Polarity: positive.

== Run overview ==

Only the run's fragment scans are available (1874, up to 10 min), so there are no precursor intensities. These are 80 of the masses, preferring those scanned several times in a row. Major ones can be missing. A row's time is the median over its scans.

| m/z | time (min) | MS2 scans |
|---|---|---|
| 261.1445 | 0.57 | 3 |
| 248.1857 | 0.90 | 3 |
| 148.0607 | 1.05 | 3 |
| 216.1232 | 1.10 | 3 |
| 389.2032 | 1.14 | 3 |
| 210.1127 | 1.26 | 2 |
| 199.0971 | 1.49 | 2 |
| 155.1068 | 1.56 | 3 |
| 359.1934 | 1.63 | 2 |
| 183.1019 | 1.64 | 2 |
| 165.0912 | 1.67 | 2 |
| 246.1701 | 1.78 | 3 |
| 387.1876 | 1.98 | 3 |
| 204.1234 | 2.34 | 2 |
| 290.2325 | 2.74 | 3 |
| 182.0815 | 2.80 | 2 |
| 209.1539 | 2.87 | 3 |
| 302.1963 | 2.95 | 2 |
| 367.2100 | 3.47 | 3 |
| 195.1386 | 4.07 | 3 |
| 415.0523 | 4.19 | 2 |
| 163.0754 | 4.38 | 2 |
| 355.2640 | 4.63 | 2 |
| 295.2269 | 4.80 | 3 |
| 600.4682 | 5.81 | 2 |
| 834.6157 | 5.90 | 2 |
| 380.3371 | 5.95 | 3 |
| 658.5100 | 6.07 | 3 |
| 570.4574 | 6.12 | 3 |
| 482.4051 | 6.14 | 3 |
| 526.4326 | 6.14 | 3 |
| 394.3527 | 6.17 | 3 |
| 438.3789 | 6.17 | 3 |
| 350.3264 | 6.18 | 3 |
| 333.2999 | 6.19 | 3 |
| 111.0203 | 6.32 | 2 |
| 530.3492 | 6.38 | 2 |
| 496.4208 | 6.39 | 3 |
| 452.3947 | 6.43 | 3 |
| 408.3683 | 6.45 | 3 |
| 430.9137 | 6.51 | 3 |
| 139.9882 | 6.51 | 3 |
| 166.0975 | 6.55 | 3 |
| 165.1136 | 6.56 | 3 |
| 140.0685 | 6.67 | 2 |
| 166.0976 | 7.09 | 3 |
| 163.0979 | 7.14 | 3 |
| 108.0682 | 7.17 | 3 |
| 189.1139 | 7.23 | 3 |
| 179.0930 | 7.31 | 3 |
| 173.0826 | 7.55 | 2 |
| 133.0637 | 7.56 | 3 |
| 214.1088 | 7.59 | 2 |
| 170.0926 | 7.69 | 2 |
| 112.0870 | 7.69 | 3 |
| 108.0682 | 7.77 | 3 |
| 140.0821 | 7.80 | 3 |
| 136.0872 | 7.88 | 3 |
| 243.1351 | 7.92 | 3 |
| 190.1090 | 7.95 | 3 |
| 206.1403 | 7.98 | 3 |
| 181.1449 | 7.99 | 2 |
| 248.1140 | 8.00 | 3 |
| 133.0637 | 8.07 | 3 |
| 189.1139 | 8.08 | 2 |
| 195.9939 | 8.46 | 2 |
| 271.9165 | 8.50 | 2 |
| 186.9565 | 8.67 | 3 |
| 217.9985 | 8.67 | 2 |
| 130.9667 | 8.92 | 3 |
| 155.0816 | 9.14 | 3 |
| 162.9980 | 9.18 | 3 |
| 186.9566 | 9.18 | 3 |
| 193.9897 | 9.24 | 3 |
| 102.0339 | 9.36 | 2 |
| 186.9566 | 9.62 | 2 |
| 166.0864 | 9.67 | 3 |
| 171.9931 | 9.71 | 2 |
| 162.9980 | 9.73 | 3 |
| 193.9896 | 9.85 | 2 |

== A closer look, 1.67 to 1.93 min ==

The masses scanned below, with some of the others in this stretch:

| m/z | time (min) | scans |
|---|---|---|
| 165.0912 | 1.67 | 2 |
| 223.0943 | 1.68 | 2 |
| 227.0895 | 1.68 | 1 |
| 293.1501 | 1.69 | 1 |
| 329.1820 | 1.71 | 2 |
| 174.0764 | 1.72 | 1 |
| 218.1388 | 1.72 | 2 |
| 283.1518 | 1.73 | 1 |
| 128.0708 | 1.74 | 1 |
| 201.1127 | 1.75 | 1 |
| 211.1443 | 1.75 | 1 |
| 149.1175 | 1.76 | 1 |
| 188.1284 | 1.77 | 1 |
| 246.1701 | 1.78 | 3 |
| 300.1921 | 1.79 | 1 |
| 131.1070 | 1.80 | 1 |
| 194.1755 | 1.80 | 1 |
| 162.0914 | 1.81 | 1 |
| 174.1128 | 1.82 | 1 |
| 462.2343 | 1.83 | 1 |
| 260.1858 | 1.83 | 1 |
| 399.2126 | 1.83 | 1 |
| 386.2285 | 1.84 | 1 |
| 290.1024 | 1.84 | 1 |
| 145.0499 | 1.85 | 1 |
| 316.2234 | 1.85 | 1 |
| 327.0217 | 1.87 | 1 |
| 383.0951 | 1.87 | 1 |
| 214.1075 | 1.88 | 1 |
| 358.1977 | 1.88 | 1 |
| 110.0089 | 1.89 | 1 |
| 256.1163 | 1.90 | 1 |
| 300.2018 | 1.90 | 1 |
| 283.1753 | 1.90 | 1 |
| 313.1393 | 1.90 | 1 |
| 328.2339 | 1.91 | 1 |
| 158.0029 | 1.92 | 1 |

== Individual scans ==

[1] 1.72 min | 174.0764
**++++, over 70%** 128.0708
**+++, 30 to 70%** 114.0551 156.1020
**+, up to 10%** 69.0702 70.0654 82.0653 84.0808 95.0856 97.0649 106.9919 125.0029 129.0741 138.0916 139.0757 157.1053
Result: C7H12NO4+; most likely C7H11NO4 as [M+H]+. No structure assigned.
Peak formulas, by exact mass: 114.0551: C5H8NO2+ loss of C2H4O2; 128.0708: C6H10NO2+ loss of CH2O2

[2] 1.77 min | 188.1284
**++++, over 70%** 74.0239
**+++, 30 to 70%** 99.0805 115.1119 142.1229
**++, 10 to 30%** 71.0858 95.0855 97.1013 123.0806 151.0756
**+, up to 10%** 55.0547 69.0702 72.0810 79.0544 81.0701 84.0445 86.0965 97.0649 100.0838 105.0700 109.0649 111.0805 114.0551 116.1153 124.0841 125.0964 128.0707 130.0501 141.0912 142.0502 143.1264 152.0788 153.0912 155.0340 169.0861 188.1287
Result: Tentatively 2-amino-4-oxononanoic acid, CCCCCC(=O)CC(N)C(=O)O (C9H17NO3, [M+H]+).
Chance of each structure for C9H17NO3 [M+H]+: 2-amino-4-oxononanoic acid, CCCCCC(=O)CC(N)C(=O)O (0.70); not listed (0.30)
Peak formulas, by exact mass: 55.0547: C4H7+; 71.0858: C5H11+; 74.0239: C2H4NO2+; 81.0701: C6H9+; 95.0855: C7H11+ loss of C2H7NO3; 97.1013: C7H13+ loss of C2H5NO3; 99.0805: C6H11O+ loss of C3H7NO2; 105.0700: C8H9+; 111.0805: C7H11O+ loss of C2H7NO2; 115.1119: C7H15O+ loss of C2H3NO2; 123.0806: C8H11O+; 125.0964: C8H13O+ loss of CH5NO2; 141.0912: C8H13O2+ loss of CH5NO; 142.1229: C8H16NO+ loss of CH2O2; 188.1287: C9H18NO3+ (precursor)

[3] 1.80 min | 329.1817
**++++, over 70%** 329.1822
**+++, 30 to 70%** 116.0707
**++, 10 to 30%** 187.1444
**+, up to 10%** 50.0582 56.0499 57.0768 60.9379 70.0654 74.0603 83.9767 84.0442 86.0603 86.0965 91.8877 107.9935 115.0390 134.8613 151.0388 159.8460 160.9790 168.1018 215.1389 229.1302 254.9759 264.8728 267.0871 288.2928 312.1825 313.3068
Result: Tentative composition C14H25N4O5+. A better scan would help confirm this.
Chance of each structure for C14H24N4O5 [M+H]+: CC(N)C(=O)NC(C)C(=O)NC(C)C(=O)N1CCCC1C(=O)O (0.10); Asn-Val-Pro, CC(C)C(NC(=O)C(N)CC(N)=O)C(=O)N1CCCC1C(=O)O (0.08); not listed (0.82)
Peak formulas, by exact mass: 56.0499: C3H6N+; 70.0654: C4H8N+; 74.0603: C3H8NO+; 84.0442: C4H6NO+; 86.0603: C4H8NO+; 86.0965: C5H12N+; 107.9935: CH2NO5+; 115.0390: C5H7O3+; 116.0707: C5H10NO2+; 151.0388: C8H7O3+; 168.1018: C9H14NO2+; 187.1444: C9H19N2O2+; 215.1389: C10H19N2O3+; 229.1302: C9H17N4O3+; 329.1822: C14H25N4O5+ (precursor)

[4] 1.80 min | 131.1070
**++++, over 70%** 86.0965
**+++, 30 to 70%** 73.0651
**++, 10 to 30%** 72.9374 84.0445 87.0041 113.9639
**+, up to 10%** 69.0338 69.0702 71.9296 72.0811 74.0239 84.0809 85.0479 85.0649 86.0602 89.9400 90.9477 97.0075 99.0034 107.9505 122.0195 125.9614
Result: Low-mass fragments fit 86.0965 C5H12N+, 84.0809 C5H10N+, 73.0651 C4H9O+. Possible markers: 86.0965 (leucine or isoleucine immonium).

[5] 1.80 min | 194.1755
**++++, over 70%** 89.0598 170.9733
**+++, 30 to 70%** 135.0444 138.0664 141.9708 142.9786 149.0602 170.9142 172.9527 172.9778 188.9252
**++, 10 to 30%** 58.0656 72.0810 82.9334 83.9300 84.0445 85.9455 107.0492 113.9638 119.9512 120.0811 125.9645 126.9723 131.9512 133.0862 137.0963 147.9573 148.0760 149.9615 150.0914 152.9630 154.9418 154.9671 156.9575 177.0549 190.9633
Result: No confident match or formula.

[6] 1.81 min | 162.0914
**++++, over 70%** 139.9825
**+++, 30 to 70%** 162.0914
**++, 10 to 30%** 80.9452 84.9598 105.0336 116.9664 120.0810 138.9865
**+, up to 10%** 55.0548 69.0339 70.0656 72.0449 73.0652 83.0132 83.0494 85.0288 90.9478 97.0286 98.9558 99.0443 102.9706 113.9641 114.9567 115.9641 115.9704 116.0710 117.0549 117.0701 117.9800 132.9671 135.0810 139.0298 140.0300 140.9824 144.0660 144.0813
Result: Tentative composition C10H12NO+. Some main peaks are unassigned, so the spectrum may be mixed.

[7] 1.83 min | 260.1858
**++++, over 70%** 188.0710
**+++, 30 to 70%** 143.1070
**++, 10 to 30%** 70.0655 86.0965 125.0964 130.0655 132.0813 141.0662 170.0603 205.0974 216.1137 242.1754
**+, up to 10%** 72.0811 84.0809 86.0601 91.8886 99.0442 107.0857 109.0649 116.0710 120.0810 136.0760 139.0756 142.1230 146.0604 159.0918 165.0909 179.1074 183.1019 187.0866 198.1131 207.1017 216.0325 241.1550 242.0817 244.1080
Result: Tentative composition C13H26NO4+. Some main peaks are unassigned, so the spectrum may be mixed.

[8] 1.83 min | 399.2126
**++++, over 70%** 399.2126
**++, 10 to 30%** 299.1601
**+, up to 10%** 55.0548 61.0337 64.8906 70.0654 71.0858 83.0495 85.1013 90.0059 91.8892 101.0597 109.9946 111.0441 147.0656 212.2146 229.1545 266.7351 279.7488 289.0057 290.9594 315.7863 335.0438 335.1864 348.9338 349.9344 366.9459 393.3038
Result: Low-mass fragments fit 147.0656 C6H11O4+, 111.0441 C6H7O2+, 101.0597 C5H9O2+, 85.1013 C6H13+, 83.0495 C5H7O+, 71.0858 C5H11+, 70.0654 C4H8N+, 55.0548 C4H7+. Possible markers: 70.0654 (proline immonium). Formula candidates: C19H31N2O7+, score 0.25.

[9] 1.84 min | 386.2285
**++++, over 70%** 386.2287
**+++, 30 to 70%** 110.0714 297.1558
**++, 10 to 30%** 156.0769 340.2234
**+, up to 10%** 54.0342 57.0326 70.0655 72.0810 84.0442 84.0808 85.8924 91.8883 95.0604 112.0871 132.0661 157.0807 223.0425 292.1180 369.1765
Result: Tentative composition C18H32N3O6+. Likely class: Carboxylic acids and derivatives.
Peak formulas, by exact mass: 54.0342: C3H4N+; 70.0655: C4H8N+; 72.0810: C4H10N+; 84.0442: C4H6NO+; 84.0808: C5H10N+; 95.0604: C5H7N2+; 110.0714: C5H8N3+; 112.0871: C5H10N3+; 132.0661: C5H10NO3+; 156.0769: C6H10N3O2+; 340.2234: C17H30N3O4+ loss of CH2O2; 386.2287: C18H32N3O6+ (precursor)

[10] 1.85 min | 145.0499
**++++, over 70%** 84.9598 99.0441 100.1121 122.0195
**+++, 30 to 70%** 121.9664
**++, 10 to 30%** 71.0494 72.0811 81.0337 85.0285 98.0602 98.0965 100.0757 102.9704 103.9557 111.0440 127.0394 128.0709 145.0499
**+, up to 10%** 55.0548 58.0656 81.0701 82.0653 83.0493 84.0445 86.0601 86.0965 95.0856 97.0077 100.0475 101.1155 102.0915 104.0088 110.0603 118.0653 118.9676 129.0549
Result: Ion formula C6H9O4+; adduct and structure open. Some main peaks are unassigned, so the spectrum may be mixed.

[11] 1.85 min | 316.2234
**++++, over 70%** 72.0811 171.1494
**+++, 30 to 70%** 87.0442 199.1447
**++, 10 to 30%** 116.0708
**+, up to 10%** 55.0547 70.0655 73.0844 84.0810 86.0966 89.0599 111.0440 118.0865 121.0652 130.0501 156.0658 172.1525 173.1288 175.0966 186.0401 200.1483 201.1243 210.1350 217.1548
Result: Tentatively CC(C)C(N)C(=O)NC(C(=O)NC(C(=O)O)C(C)C)C(C)C or a related isomer (C15H29N3O4, [M+H]+). Likely class: Polypeptides.
Peak formulas, by exact mass: 70.0655: C4H8N+; 72.0811: C4H10N+; 86.0966: C5H12N+; 87.0442: C4H7O2+; 116.0708: C5H10NO2+; 171.1494: C9H19N2O+; 173.1288: C8H17N2O2+; 175.0966: C8H15O4+; 199.1447: C10H19N2O2+; 217.1548: C10H21N2O3+ loss of C5H9NO

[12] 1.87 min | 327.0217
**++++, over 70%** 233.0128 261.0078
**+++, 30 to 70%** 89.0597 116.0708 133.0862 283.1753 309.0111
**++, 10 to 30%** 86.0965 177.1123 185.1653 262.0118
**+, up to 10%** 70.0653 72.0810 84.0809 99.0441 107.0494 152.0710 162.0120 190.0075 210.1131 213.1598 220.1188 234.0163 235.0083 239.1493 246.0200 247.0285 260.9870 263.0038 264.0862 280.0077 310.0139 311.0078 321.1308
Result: Tentatively Hirudonucleodisulfide b, CSc1c(C(O)CO)sc2nc3[nH]c(=O)[nH]c(=O)c3nc12 (C11H10N4O4S2, [M+H]+).

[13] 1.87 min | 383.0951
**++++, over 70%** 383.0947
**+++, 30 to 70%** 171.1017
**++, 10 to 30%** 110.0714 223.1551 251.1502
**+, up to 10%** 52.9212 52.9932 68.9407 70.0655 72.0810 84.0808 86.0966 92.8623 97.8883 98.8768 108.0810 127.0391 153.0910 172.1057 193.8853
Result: Low-mass fragments fit 171.1017 C9H15O3+, 127.0391 C6H7O3+, 110.0714 C5H8N3+, 108.0810 C7H10N+, 86.0966 C5H12N+, 84.0808 C5H10N+, 72.0810 C4H10N+, 70.0655 C4H8N+. Possible markers: 110.0714 (histidine immonium), 86.0966 (leucine or isoleucine immonium), 84.0808 (lysine or pipecolate immonium).

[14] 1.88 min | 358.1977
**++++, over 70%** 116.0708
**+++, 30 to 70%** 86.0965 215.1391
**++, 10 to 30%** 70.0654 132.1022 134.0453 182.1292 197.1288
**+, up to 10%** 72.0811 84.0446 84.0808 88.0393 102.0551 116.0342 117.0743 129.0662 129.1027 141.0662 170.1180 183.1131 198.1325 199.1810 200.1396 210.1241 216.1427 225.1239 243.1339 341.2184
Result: Tentatively Glu-Leu-Pro, CC(C)CC(NC(=O)C(N)CCC(=O)O)C(=O)N1CCCC1C(=O)O or a related isomer (C16H27N3O6, [M+H]+).
Chance of each structure for C16H27N3O6 [M+H]+: Glu-Leu-Pro, CC(C)CC(NC(=O)C(N)CCC(=O)O)C(=O)N1CCCC1C(=O)O (0.40); Glu-Ile-Pro, CCC(C)C(NC(=O)C(N)CCC(=O)O)C(=O)N1CCCC1C(=O)O (0.05); not listed (0.55)
Peak formulas, by exact mass: 70.0654: C4H8N+; 72.0811: C4H10N+; 84.0446: C4H6NO+; 86.0965: C5H12N+; 116.0708: C5H10NO2+; 129.0662: C5H9N2O2+; 132.1022: C6H14NO2+; 134.0453: C4H8NO4+; 182.1292: C9H16N3O+; 183.1131: C9H15N2O2+; 197.1288: C10H17N2O2+; 199.1810: C11H23N2O+; 200.1396: C9H18N3O2+; 210.1241: C10H16N3O2+; 215.1391: C10H19N2O3+; 225.1239: C11H17N2O3+

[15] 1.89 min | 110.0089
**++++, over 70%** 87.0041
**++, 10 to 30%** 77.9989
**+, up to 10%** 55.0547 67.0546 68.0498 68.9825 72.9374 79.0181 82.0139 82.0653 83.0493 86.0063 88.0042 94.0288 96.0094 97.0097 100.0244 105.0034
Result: Probably not a sample metabolite as such: magnesium adduct ion, MgC3H4NO2+.

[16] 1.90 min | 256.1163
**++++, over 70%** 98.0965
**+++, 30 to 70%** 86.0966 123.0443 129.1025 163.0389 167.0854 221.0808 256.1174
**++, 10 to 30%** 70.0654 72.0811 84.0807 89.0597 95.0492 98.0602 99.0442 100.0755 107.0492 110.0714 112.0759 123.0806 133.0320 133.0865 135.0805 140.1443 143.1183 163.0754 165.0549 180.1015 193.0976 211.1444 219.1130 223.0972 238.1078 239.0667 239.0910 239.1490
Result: Tentative composition C10H19NNaO5+. Another ion of the same compound would help confirm this.
Peak formulas, by exact mass: 70.0654: C4H8N+; 72.0811: C4H10N+; 84.0807: C5H10N+; 86.0966: C5H12N+; 89.0597: C4H9O2+; 95.0492: C6H7O+; 98.0602: C5H8NO+; 98.0965: C6H12N+; 99.0442: C5H7O2+; 100.0755: C5H10NO+; 107.0492: C7H7O+; 112.0759: C6H10NO+; 123.0443: C7H7O2+; 123.0806: C8H11O+; 133.0865: C6H13O3+; 135.0805: C9H11O+; 163.0754: C10H11O2+; 165.0549: C9H9O3+; 180.1015: C10H14NO2+; 256.1174: C10H19NNaO5+ (precursor)

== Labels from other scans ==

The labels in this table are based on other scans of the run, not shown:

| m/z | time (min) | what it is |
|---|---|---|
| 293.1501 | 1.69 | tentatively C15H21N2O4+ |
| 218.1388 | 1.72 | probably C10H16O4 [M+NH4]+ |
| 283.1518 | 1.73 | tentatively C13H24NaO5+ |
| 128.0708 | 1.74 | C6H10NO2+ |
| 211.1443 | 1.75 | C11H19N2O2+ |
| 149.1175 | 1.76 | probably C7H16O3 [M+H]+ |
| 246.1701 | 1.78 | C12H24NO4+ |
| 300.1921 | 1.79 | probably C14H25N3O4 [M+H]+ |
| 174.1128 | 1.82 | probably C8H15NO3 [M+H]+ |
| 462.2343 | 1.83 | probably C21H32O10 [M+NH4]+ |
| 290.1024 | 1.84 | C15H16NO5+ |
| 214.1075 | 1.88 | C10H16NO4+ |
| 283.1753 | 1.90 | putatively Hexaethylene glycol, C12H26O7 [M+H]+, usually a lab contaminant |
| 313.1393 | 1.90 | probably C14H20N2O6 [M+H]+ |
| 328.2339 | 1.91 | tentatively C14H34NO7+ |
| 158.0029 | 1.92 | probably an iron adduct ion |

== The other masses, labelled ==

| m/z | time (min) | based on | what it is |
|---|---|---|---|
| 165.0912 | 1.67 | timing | probably [M+H-2H2O]+ of the molecule that gives 218.1388 (C10H16O4) |
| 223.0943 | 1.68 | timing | probably [M+Na]+ of the molecule that gives 218.1388 (C10H16O4) |
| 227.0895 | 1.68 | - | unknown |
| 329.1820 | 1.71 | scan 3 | tentatively C14H25N4O5+ |
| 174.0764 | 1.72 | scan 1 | probably C7H11NO4 [M+H]+ |
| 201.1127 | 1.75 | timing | probably [M+H]+ of the molecule that gives 218.1388 (C10H16O4) |
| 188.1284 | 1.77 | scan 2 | tentatively 2-amino-4-oxononanoic acid, C9H17NO3 [M+H]+ |
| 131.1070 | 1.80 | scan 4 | unknown |
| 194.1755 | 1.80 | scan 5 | unknown |
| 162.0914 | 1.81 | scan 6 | tentatively C10H12NO+ (the spectrum may be mixed) |
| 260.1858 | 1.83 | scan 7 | tentatively C13H26NO4+ (the spectrum may be mixed) |
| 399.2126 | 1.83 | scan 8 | unknown |
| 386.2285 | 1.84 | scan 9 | tentatively C18H32N3O6+ |
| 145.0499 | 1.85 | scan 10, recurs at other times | probably C6H9O4+ (the spectrum may be mixed) (perhaps background, or a peak's tail) |
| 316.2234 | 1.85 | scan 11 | tentatively CC(C)C(N)C(=O)NC(C(=O)NC(C(=O)O)C(C)C)C(C)C or an isomer, C15H29N3O4 [M+H]+ |
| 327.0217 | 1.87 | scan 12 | tentatively Hirudonucleodisulfide b, C11H10N4O4S2 [M+H]+ |
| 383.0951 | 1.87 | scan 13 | unknown |
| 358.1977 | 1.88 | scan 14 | tentatively Glu-Leu-Pro or an isomer, C16H27N3O6 [M+H]+ |
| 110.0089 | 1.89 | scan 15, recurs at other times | probably a magnesium adduct ion (perhaps background, or a peak's tail) |
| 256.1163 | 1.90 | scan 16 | tentatively C10H19NNaO5+ |
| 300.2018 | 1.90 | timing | probably [M+NH4]+ of the molecule that gives 283.1753 (putatively Hexaethylene glycol), usually a lab contaminant |

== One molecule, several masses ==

- At 1.72 min, 4 masses probably come from one molecule, C10H16O4: 218.1388 [M+NH4]+, 201.1127 [M+H]+, 223.0943 [M+Na]+ and 165.0912 [M+H-2H2O]+.
- At 1.90 min, 2 masses probably come from one molecule, putatively Hexaethylene glycol (C12H26O7), usually a lab contaminant: 283.1753 [M+H]+ and 300.2018 [M+NH4]+.